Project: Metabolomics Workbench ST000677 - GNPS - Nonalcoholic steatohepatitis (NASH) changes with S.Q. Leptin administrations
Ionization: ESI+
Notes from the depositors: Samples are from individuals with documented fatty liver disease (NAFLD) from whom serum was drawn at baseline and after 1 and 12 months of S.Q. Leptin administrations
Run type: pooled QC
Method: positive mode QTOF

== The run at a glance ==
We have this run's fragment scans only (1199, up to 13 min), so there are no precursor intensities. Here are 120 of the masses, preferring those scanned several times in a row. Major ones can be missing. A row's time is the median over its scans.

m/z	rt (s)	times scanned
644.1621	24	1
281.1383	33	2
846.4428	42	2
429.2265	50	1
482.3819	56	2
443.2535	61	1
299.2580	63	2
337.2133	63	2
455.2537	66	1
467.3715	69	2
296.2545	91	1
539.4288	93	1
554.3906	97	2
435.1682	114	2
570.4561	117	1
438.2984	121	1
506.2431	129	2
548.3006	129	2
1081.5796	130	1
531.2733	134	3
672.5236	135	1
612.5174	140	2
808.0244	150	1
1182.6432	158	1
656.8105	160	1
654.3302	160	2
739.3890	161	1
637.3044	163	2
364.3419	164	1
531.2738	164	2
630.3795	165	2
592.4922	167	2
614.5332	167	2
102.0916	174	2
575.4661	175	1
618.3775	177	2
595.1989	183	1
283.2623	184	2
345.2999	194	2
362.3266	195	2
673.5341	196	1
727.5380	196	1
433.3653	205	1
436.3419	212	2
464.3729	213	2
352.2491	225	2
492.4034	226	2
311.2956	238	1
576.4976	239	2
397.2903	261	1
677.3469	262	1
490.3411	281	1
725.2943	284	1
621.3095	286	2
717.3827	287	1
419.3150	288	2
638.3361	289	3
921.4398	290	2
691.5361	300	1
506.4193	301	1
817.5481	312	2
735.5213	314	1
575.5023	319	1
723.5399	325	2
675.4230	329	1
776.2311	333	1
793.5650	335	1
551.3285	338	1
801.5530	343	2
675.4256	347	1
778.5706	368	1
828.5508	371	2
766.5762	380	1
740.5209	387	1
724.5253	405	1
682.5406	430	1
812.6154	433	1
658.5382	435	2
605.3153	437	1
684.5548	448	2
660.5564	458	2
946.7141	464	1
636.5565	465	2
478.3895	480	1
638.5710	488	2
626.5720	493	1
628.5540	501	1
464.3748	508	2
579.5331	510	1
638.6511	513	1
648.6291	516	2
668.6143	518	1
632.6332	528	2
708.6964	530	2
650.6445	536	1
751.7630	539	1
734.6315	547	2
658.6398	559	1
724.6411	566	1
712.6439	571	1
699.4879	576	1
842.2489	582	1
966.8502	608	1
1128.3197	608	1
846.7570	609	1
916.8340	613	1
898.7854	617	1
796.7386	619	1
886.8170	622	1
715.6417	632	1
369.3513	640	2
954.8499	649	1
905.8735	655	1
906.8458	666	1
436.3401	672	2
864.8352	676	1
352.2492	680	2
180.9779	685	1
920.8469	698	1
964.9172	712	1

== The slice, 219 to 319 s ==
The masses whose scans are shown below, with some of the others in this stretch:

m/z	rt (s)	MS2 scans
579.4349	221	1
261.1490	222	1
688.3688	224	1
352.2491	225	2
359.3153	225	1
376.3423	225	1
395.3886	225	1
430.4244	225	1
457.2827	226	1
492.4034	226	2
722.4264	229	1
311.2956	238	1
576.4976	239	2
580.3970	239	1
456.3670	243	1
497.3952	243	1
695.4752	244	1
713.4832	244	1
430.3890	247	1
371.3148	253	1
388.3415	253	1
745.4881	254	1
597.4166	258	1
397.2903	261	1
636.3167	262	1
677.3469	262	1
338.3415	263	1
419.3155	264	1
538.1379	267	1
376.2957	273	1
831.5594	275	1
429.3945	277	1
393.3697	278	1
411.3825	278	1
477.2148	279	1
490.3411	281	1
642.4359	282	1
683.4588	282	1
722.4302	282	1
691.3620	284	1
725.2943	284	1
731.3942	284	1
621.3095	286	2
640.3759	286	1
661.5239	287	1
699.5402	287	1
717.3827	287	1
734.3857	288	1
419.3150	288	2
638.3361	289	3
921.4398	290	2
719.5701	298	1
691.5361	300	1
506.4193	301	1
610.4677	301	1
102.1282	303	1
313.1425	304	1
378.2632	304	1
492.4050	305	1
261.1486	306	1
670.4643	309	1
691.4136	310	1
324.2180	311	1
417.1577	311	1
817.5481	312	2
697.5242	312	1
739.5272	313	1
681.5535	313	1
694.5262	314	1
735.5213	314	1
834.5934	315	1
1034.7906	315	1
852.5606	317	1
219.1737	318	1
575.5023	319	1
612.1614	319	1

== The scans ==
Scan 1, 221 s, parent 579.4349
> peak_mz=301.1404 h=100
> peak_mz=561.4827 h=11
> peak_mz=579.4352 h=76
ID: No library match. Formula candidates: C33H59N2O6+, score 0.08.

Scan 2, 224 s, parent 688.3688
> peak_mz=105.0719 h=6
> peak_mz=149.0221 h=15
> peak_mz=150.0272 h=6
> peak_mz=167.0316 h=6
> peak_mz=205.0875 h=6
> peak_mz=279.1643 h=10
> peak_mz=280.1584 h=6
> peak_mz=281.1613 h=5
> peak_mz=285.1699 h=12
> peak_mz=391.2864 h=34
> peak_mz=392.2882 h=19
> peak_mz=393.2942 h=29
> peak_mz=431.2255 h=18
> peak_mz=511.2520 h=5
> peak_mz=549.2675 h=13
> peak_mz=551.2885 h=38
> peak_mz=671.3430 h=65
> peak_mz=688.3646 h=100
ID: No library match. Formula: undetermined. Mass differences fit NH3 to 671.3430.

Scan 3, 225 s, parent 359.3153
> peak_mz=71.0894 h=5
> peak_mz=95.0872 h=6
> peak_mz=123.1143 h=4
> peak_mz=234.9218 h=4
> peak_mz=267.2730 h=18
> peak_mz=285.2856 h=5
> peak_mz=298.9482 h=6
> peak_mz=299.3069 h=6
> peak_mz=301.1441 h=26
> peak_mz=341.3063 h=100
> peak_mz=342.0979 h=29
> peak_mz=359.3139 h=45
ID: Tentatively the lipid MG 18:0 (C21H42O4, [M+H]+). This scan alone may not settle the call.
Assigned peaks:
- 341.3063 C21H41O3+ (loss of H2O)
- 359.3139 C21H43O4+ (precursor)

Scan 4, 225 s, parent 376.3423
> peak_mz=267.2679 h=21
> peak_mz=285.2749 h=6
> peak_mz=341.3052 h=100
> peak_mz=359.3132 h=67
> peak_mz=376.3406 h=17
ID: Elutes with scan 3, and together they fit one molecule, C21H42O4, as [M+H]+ there and [M+NH4]+ here. So this ion is probably C21H46NO4+.
Assigned peaks:
- 267.2679 C18H35O+
- 341.3052 C21H41O3+ (loss of H2O + NH3)
- 359.3132 C21H43O4+ (loss of NH3)
- 376.3406 C21H46NO4+ (precursor)

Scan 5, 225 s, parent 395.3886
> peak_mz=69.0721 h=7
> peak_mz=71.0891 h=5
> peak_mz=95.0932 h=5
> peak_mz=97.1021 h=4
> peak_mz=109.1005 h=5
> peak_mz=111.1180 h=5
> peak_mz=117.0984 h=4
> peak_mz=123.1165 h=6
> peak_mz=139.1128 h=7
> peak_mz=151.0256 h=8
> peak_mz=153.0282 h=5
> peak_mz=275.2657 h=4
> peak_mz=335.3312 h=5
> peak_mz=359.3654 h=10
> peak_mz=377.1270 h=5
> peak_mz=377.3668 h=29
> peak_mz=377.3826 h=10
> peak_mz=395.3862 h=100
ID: Tentative composition C26H51O2+.

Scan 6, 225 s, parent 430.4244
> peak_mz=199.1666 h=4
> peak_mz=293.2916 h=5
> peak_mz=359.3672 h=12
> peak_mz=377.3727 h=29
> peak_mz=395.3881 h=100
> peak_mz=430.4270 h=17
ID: Likely formula C26H52O3 ([M+NH4]+, ion C26H56NO3+). Class: Fatty Acyls. This scan alone may not settle the call.
Assigned peaks:
- 359.3672 C26H47+
- 395.3881 C26H51O2+ (loss of H2O + NH3)
- 430.4270 C26H56NO3+ (precursor)
Structure candidates for C26H52O3 [M+NH4]+, most likely first:
- 9-hydroxyhexacosanoic acid, CCCCCCCCCCCCCCCCCC(O)CCCCCCCC(=O)O: 0.05
- 12-hydroxyhexacosanoic acid, CCCCCCCCCCCCCCC(O)CCCCCCCCCCC(=O)O: 0.03
- 20-hydroxyhexacosanoic acid, CCCCCCC(O)CCCCCCCCCCCCCCCCCCC(=O)O: 0.03
- other: 0.89

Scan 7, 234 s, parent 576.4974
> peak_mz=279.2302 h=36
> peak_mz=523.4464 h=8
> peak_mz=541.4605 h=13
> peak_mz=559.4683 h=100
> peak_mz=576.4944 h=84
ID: Likely formula C36H62O4 ([M+NH4]+, ion C36H66NO4+). Class: Fatty Acyls.
Assigned peaks:
- 279.2302 C18H31O2+
- 541.4605 C36H61O3+ (loss of H2O + NH3)
- 559.4683 C36H63O4+ (loss of NH3)
- 576.4944 C36H66NO4+ (precursor)

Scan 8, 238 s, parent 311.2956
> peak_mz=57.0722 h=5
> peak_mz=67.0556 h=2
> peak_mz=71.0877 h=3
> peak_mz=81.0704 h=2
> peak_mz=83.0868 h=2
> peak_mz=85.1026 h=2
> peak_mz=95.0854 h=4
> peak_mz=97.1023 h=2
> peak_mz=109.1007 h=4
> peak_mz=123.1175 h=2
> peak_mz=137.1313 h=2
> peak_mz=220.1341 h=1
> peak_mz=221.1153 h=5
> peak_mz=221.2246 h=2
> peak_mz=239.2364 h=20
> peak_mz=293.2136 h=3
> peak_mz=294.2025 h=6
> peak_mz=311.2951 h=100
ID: The ion is C20H39O2+. Class: Fatty Acyls.
Assigned peaks:
- 81.0704 C6H9+
- 95.0854 C7H11+
- 109.1007 C8H13+
- 123.1175 C9H15+
- 137.1313 C10H17+
- 221.2246 C16H29+ (loss of C4H10O2)
- 239.2364 C16H31O+ (loss of C4H8O)
- 311.2951 C20H39O2+ (precursor)
Structure candidates for C20H40O3 [M+H-H2O]+, most likely first:
- 3-hydroxybutyl hexadecanoate, CCCCCCCCCCCCCCCC(=O)OCCC(C)O: 0.08
- 2-hydroxybutyl hexadecanoate, CCCCCCCCCCCCCCCC(=O)OCC(O)CC: 0.06
- other: 0.86

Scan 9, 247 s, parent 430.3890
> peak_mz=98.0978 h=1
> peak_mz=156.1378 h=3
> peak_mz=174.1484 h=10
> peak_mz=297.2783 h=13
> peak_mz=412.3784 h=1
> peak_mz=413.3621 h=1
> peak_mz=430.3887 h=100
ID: Likely formula C25H51NO4 ([M+H]+, ion C25H52NO4+). Class: Fatty Acyls.
Assigned peaks:
- 156.1378 C9H18NO+
- 174.1484 C9H20NO2+
- 297.2783 C19H37O2+
- 412.3784 C25H50NO3+ (loss of H2O)
- 413.3621 C25H49O4+ (loss of NH3)
- 430.3887 C25H52NO4+ (precursor)
Structure candidates for C25H51NO4 [M+H]+, most likely first:
- CCCCCCCCCCCCCCCC(=O)OC(C)CN(CC(C)O)CC(C)O (in silico): 0.17
- other: 0.83

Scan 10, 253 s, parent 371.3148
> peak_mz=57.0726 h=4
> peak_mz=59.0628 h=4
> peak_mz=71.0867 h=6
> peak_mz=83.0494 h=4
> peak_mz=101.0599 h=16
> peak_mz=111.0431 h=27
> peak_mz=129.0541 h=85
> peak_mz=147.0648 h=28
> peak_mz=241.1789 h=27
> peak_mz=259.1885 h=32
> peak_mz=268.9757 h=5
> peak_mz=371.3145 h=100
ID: Putatively Di(2-ethylhexyl) adipate (C22H42O4, [M+H]+): O=C(CCCCC(=O)OCC(CC)CCCC)OCC(CC)CCCC Isomers are not excluded.
Assigned peaks:
- 83.0494 C5H7O+
- 101.0599 C5H9O2+
- 111.0431 C6H7O2+
- 129.0541 C6H9O3+
- 147.0648 C6H11O4+
- 241.1789 C14H25O3+ (*C(=O)CCCCC(=O)OCC(CC)CCCC)
- 259.1885 C14H27O4+ (*OC(=O)CCCCC(=O)OCC(CC)CCCC)
- 371.3145 C22H43O4+ (precursor)

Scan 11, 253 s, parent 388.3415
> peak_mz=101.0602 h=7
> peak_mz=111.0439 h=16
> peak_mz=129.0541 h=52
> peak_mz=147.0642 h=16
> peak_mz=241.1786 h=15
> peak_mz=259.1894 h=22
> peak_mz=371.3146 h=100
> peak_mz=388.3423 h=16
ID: Elutes with scan 10, and together they fit one molecule, C22H42O4, as [M+H]+ there and [M+NH4]+ here. So this ion is probably C22H46NO4+.
Assigned peaks:
- 101.0602 C5H9O2+
- 111.0439 C6H7O2+
- 129.0541 C6H9O3+
- 147.0642 C6H11O4+
- 259.1894 C14H27O4+
- 371.3146 C22H43O4+ (loss of NH3)
- 388.3423 C22H46NO4+ (precursor)

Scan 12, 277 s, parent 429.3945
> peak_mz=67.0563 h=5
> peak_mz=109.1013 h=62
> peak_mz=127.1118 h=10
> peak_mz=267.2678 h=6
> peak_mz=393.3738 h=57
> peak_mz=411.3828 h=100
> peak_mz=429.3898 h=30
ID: Likely formula C26H52O4 ([M+H]+, ion C26H53O4+). Class: Fatty Acyls.
Assigned peaks:
- 109.1013 C8H13+
- 127.1118 C8H15O+
- 267.2678 C18H35O+
- 393.3738 C26H49O2+ (loss of 2 H2O)
- 411.3828 C26H51O3+ (loss of H2O)
- 429.3898 C26H53O4+ (precursor)

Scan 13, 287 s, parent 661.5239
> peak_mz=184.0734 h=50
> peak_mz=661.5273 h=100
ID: Likely formula C36H73N2O6P ([M+H]+, ion C36H74N2O6P+). Class: Sphingolipids.
Assigned peaks:
- 184.0734 C5H15NO4P+
- 661.5273 C36H74N2O6P+ (precursor)

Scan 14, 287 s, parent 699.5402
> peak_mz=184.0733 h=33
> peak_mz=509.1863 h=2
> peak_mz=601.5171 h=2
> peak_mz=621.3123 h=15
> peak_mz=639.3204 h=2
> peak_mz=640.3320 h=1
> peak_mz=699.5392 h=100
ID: Level 3: SM 34:3;O2 | C39H75N2O6P | [M+H]+. Sum composition; the individual chains are not resolved.
Assigned peaks:
- 184.0733 C5H15NO4P+
- 699.5392 C39H76N2O6P+ (precursor)

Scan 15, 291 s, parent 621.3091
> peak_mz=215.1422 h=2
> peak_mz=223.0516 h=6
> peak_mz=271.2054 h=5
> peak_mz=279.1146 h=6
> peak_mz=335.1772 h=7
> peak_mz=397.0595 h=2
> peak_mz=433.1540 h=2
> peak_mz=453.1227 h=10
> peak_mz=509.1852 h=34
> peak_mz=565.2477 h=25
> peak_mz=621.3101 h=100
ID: Likely formula C33H50O7P2 ([M+H]+, ion C33H51O7P2+).
Assigned peaks:
- 215.1422 C15H19O+
- 223.0516 C11H12O3P+
- 271.2054 C19H27O+
- 397.0595 C17H19O7P2+
- 433.1540 C19H31O7P2+
- 453.1227 C21H27O7P2+
- 509.1852 C25H35O7P2+
- 565.2477 C29H43O7P2+ (loss of C4H8)
- 621.3101 C33H51O7P2+ (precursor)

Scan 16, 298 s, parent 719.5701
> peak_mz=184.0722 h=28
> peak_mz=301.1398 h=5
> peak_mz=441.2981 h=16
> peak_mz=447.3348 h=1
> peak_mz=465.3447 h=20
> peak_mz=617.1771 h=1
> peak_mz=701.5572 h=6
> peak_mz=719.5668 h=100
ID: Likely formula C39H79N2O7P ([M+H]+, ion C39H80N2O7P+). This scan alone may not settle the call.
Assigned peaks:
- 184.0722 C5H15NO4P+
- 441.2981 C21H46O7P+
- 447.3348 C23H48N2O4P+
- 465.3447 C23H50N2O5P+
- 701.5572 C39H78N2O6P+ (loss of H2O)
- 719.5668 C39H80N2O7P+ (precursor)

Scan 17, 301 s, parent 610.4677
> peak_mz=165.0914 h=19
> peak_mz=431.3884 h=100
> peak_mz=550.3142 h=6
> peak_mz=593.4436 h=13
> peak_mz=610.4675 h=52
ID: Tentatively Cc1c(C)c2c(c(C)c1OC1OC(CO)C(O)C(O)C1O)CCC(C)(CCCC(C)CCCC(C)CCCC(C)C)O2 or a related isomer (C35H60O7, [M+NH4]+). Class: Prenol lipids.
Assigned peaks:
- 165.0914 C10H13O2+
- 431.3884 C29H51O2+
- 593.4436 C35H61O7+ (loss of NH3)
- 610.4675 C35H64NO7+ (precursor)

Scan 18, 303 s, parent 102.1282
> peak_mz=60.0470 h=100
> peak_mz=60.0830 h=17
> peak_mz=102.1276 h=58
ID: Tentative composition C6H16N+.

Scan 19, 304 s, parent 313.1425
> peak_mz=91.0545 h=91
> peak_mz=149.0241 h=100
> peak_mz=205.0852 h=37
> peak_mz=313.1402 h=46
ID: The ion is C19H21O4+. May be an in-source fragment.
Assigned peaks:
- 91.0545 C7H7+
- 149.0241 C8H5O3+
- 205.0852 C12H13O3+
- 313.1402 C19H21O4+ (precursor)

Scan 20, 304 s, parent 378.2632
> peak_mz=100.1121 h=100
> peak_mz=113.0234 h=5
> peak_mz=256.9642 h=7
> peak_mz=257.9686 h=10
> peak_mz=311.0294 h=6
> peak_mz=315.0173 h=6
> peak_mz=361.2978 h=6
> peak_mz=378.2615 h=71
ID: Likely formula C22H35NO4 ([M+H]+, ion C22H36NO4+).
Assigned peaks:
- 100.1121 C6H14N+
- 113.0234 C5H5O3+
- 378.2615 C22H36NO4+ (precursor)

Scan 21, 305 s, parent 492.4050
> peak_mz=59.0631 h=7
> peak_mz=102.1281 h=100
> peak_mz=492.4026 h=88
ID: Tentative composition C30H54NO4+.

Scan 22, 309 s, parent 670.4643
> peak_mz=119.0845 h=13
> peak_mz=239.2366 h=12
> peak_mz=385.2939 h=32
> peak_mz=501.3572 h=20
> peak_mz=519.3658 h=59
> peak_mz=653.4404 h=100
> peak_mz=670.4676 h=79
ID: Tentative composition C40H64NO7+.
Assigned peaks:
- 119.0845 C9H11+
- 239.2366 C16H31O+
- 385.2939 C22H41O5+
- 501.3572 C31H49O5+
- 519.3658 C31H51O6+
- 653.4404 C40H61O7+ (loss of NH3)
- 670.4676 C40H64NO7+ (precursor)

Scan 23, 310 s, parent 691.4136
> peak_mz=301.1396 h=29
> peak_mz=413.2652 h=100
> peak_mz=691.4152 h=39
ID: Tentative composition C40H60NaO8+. This scan alone may not settle the call.
Assigned peaks:
- 301.1396 C16H22NaO4+
- 413.2652 C24H38NaO4+
- 691.4152 C40H60NaO8+ (precursor)

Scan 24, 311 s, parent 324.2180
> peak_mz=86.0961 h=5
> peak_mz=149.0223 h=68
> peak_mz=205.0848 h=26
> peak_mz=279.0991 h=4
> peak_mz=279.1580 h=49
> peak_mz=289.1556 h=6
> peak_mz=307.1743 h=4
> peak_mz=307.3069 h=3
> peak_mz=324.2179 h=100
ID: The ion is C18H30NO4+. This scan alone may not settle the call.
Assigned peaks:
- 86.0961 C5H12N+
- 149.0223 C8H5O3+
- 279.1580 C16H23O4+ (loss of C2H7N)
- 324.2179 C18H30NO4+ (precursor)

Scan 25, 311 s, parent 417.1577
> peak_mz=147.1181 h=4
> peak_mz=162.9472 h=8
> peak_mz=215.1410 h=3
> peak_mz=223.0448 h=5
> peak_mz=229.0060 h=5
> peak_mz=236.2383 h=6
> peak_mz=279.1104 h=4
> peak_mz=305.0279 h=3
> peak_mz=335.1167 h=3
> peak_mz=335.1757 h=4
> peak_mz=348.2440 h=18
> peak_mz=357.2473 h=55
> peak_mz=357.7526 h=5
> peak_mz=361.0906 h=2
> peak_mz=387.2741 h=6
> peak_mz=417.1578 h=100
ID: Tentative composition C19H31O6P2+.

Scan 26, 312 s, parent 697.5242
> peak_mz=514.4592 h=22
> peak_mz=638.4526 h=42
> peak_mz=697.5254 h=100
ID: Lipid SM 32:1;O2 (C37H75N2O6P, [M+Na]+); chains and positions are not fixed.
Assigned peaks:
- 638.4526 C34H66NNaO6P+ (loss of C3H9N)
- 697.5254 C37H75N2NaO6P+ (precursor)

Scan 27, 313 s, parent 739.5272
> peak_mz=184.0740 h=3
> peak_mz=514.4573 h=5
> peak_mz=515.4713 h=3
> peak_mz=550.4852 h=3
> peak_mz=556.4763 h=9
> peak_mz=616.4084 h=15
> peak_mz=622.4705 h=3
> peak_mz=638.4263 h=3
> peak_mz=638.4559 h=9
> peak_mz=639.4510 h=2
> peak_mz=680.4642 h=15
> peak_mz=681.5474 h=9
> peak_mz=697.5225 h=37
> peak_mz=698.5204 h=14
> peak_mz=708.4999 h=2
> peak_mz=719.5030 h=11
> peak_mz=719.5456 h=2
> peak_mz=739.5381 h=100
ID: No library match. Formula candidates: C44H71N2O7+, score 0.09.

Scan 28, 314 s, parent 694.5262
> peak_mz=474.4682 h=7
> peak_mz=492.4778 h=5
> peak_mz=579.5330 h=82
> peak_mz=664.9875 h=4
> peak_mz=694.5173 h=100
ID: Likely inorganic or metal-containing ion.

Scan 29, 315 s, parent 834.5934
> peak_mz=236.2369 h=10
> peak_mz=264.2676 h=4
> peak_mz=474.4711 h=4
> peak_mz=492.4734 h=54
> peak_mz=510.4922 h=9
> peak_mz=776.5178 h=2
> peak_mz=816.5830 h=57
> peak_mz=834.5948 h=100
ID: Tentatively the lipid Hex2Cer 32:1;O2 (C44H83NO13, [M+H]+).
Assigned peaks:
- 236.2369 C16H30N+
- 264.2676 C18H34N+
- 776.5178 C40H74NO13+ (loss of C4H10)
- 816.5830 C44H82NO12+ (loss of H2O)
- 834.5948 C44H84NO13+ (precursor)

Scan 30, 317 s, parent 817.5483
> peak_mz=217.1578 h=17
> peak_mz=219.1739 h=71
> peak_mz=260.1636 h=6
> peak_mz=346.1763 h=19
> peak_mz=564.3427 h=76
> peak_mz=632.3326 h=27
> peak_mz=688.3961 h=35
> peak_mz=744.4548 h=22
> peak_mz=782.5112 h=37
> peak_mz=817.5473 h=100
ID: Likely formula C48H69N3O7 ([M+NH4]+, ion C48H73N4O7+).
Assigned peaks:
- 217.1578 C15H21O+
- 219.1739 C15H23O+
- 260.1636 C16H22NO2+
- 346.1763 C18H24N3O4+
- 564.3427 C33H46N3O5+
- 632.3326 C36H46N3O7+
- 688.3961 C40H54N3O7+
- 744.4548 C44H62N3O7+ (loss of C4H11N)
- 782.5112 C48H68N3O6+ (loss of H2O + NH3)
- 817.5473 C48H73N4O7+ (precursor)
Structure candidates for C48H69N3O7 [M+NH4]+, most likely first:
- CC(C)(C)c1cc(Cn2c(=O)n(Cc3cc(C(C)(C)C)c(O)c(C(C)(C)C)c3)c(=O)n(C(O)c3cc(C(C)(C)C)c(O)c(C(C)(C)C)c3)c2=O)cc(C(C)(C)C)c1O (in silico): 0.12
- CC(C)(C)c1cc(Cn2c(=O)n(Cc3cc(C(C)(C)C)c(O)c(C(C)(C)C)c3)c(=O)n(Cc3cc(C(C)(C)C)c(O)c(C(C)(C)CO)c3)c2=O)cc(C(C)(C)C)c1O (in silico): 0.04
- other: 0.84

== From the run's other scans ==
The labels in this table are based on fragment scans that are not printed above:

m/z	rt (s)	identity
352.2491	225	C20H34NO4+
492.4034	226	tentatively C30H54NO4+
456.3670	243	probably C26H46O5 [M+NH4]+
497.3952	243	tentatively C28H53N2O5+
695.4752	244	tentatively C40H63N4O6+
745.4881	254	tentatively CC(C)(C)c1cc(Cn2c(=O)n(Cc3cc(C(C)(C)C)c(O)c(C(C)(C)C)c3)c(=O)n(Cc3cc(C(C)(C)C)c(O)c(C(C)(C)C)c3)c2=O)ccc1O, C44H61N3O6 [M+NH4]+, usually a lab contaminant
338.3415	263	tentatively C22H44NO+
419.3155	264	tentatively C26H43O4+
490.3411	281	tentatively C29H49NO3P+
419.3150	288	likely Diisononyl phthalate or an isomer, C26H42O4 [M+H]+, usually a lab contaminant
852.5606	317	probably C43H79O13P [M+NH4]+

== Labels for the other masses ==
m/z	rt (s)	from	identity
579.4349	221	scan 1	not assigned
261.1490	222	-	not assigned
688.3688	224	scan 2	not assigned
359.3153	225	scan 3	tentatively MG 18:0, C21H42O4 [M+H]+
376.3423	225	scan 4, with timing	probably [M+NH4]+ of the molecule that gives 359.3153 (tentatively MG 18:0)
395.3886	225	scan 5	tentatively C26H51O2+
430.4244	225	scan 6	probably C26H52O3 [M+NH4]+
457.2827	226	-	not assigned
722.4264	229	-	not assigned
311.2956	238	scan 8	C20H39O2+
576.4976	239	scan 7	probably C36H62O4 [M+NH4]+
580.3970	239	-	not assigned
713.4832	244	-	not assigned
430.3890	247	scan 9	probably C25H51NO4 [M+H]+
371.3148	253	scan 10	putatively Di(2-ethylhexyl) adipate, C22H42O4 [M+H]+, usually a lab contaminant
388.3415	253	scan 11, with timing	probably [M+NH4]+ of the molecule that gives 371.3148 (putatively Di(2-ethylhexyl) adipate), usually a lab contaminant
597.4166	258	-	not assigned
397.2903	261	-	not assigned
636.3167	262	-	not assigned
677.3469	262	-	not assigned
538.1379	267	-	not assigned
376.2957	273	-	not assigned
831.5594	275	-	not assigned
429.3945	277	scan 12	probably C26H52O4 [M+H]+
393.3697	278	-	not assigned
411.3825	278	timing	probably [M+H-H2O]+ of the molecule that gives 429.3945 (C26H52O4)
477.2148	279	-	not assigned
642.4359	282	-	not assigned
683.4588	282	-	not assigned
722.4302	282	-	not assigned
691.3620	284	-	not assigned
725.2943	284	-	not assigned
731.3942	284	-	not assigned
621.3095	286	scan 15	probably C33H50O7P2 [M+H]+
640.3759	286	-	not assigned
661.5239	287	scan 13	probably C36H73N2O6P [M+H]+
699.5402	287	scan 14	SM 34:3;O2, C39H75N2O6P [M+H]+
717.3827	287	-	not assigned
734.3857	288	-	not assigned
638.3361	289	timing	probably [M+NH4]+ of the molecule that gives 621.3095 (C33H50O7P2)
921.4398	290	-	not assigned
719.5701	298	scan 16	probably C39H79N2O7P [M+H]+
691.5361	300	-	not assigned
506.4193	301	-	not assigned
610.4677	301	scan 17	tentatively Cc1c(C)c2c(c(C)c1OC1OC(CO)C(O)C(O)C1O)CCC(C)(CCCC(C)CCCC(C)CCCC(C)C)O2 or an isomer, C35H60O7 [M+NH4]+
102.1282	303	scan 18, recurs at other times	tentatively C6H16N+ (perhaps background, or a peak's tail)
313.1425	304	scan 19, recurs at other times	C19H21O4+ (perhaps background, or a peak's tail)
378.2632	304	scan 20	probably C22H35NO4 [M+H]+
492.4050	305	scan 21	tentatively C30H54NO4+
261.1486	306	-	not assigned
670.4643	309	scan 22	tentatively C40H64NO7+
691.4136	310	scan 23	tentatively C40H60NaO8+
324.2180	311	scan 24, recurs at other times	probably C18H30NO4+ (perhaps background, or a peak's tail)
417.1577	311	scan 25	tentatively C19H31O6P2+
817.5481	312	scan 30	probably C48H69N3O7 [M+NH4]+
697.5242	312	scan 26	SM 32:1;O2, C37H75N2O6P [M+Na]+
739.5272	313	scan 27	not assigned
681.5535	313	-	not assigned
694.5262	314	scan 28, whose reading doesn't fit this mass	not assigned
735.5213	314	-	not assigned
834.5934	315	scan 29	tentatively Hex2Cer 32:1;O2, C44H83NO13 [M+H]+
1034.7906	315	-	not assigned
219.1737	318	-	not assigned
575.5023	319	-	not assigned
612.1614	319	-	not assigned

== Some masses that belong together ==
- At 225 s, 2 masses probably come from one molecule, tentatively MG 18:0 (C21H42O4): 359.3153 [M+H]+ and 376.3423 [M+NH4]+.
- At 253 s, 2 masses probably come from one molecule, putatively Di(2-ethylhexyl) adipate (C22H42O4), usually a lab contaminant: 371.3148 [M+H]+ and 388.3415 [M+NH4]+.
- At 277 s, 2 masses probably come from one molecule, C26H52O4: 429.3945 [M+H]+ and 411.3825 [M+H-H2O]+.
- At 286 s, 2 masses probably come from one molecule, C33H50O7P2: 621.3095 [M+H]+ and 638.3361 [M+NH4]+.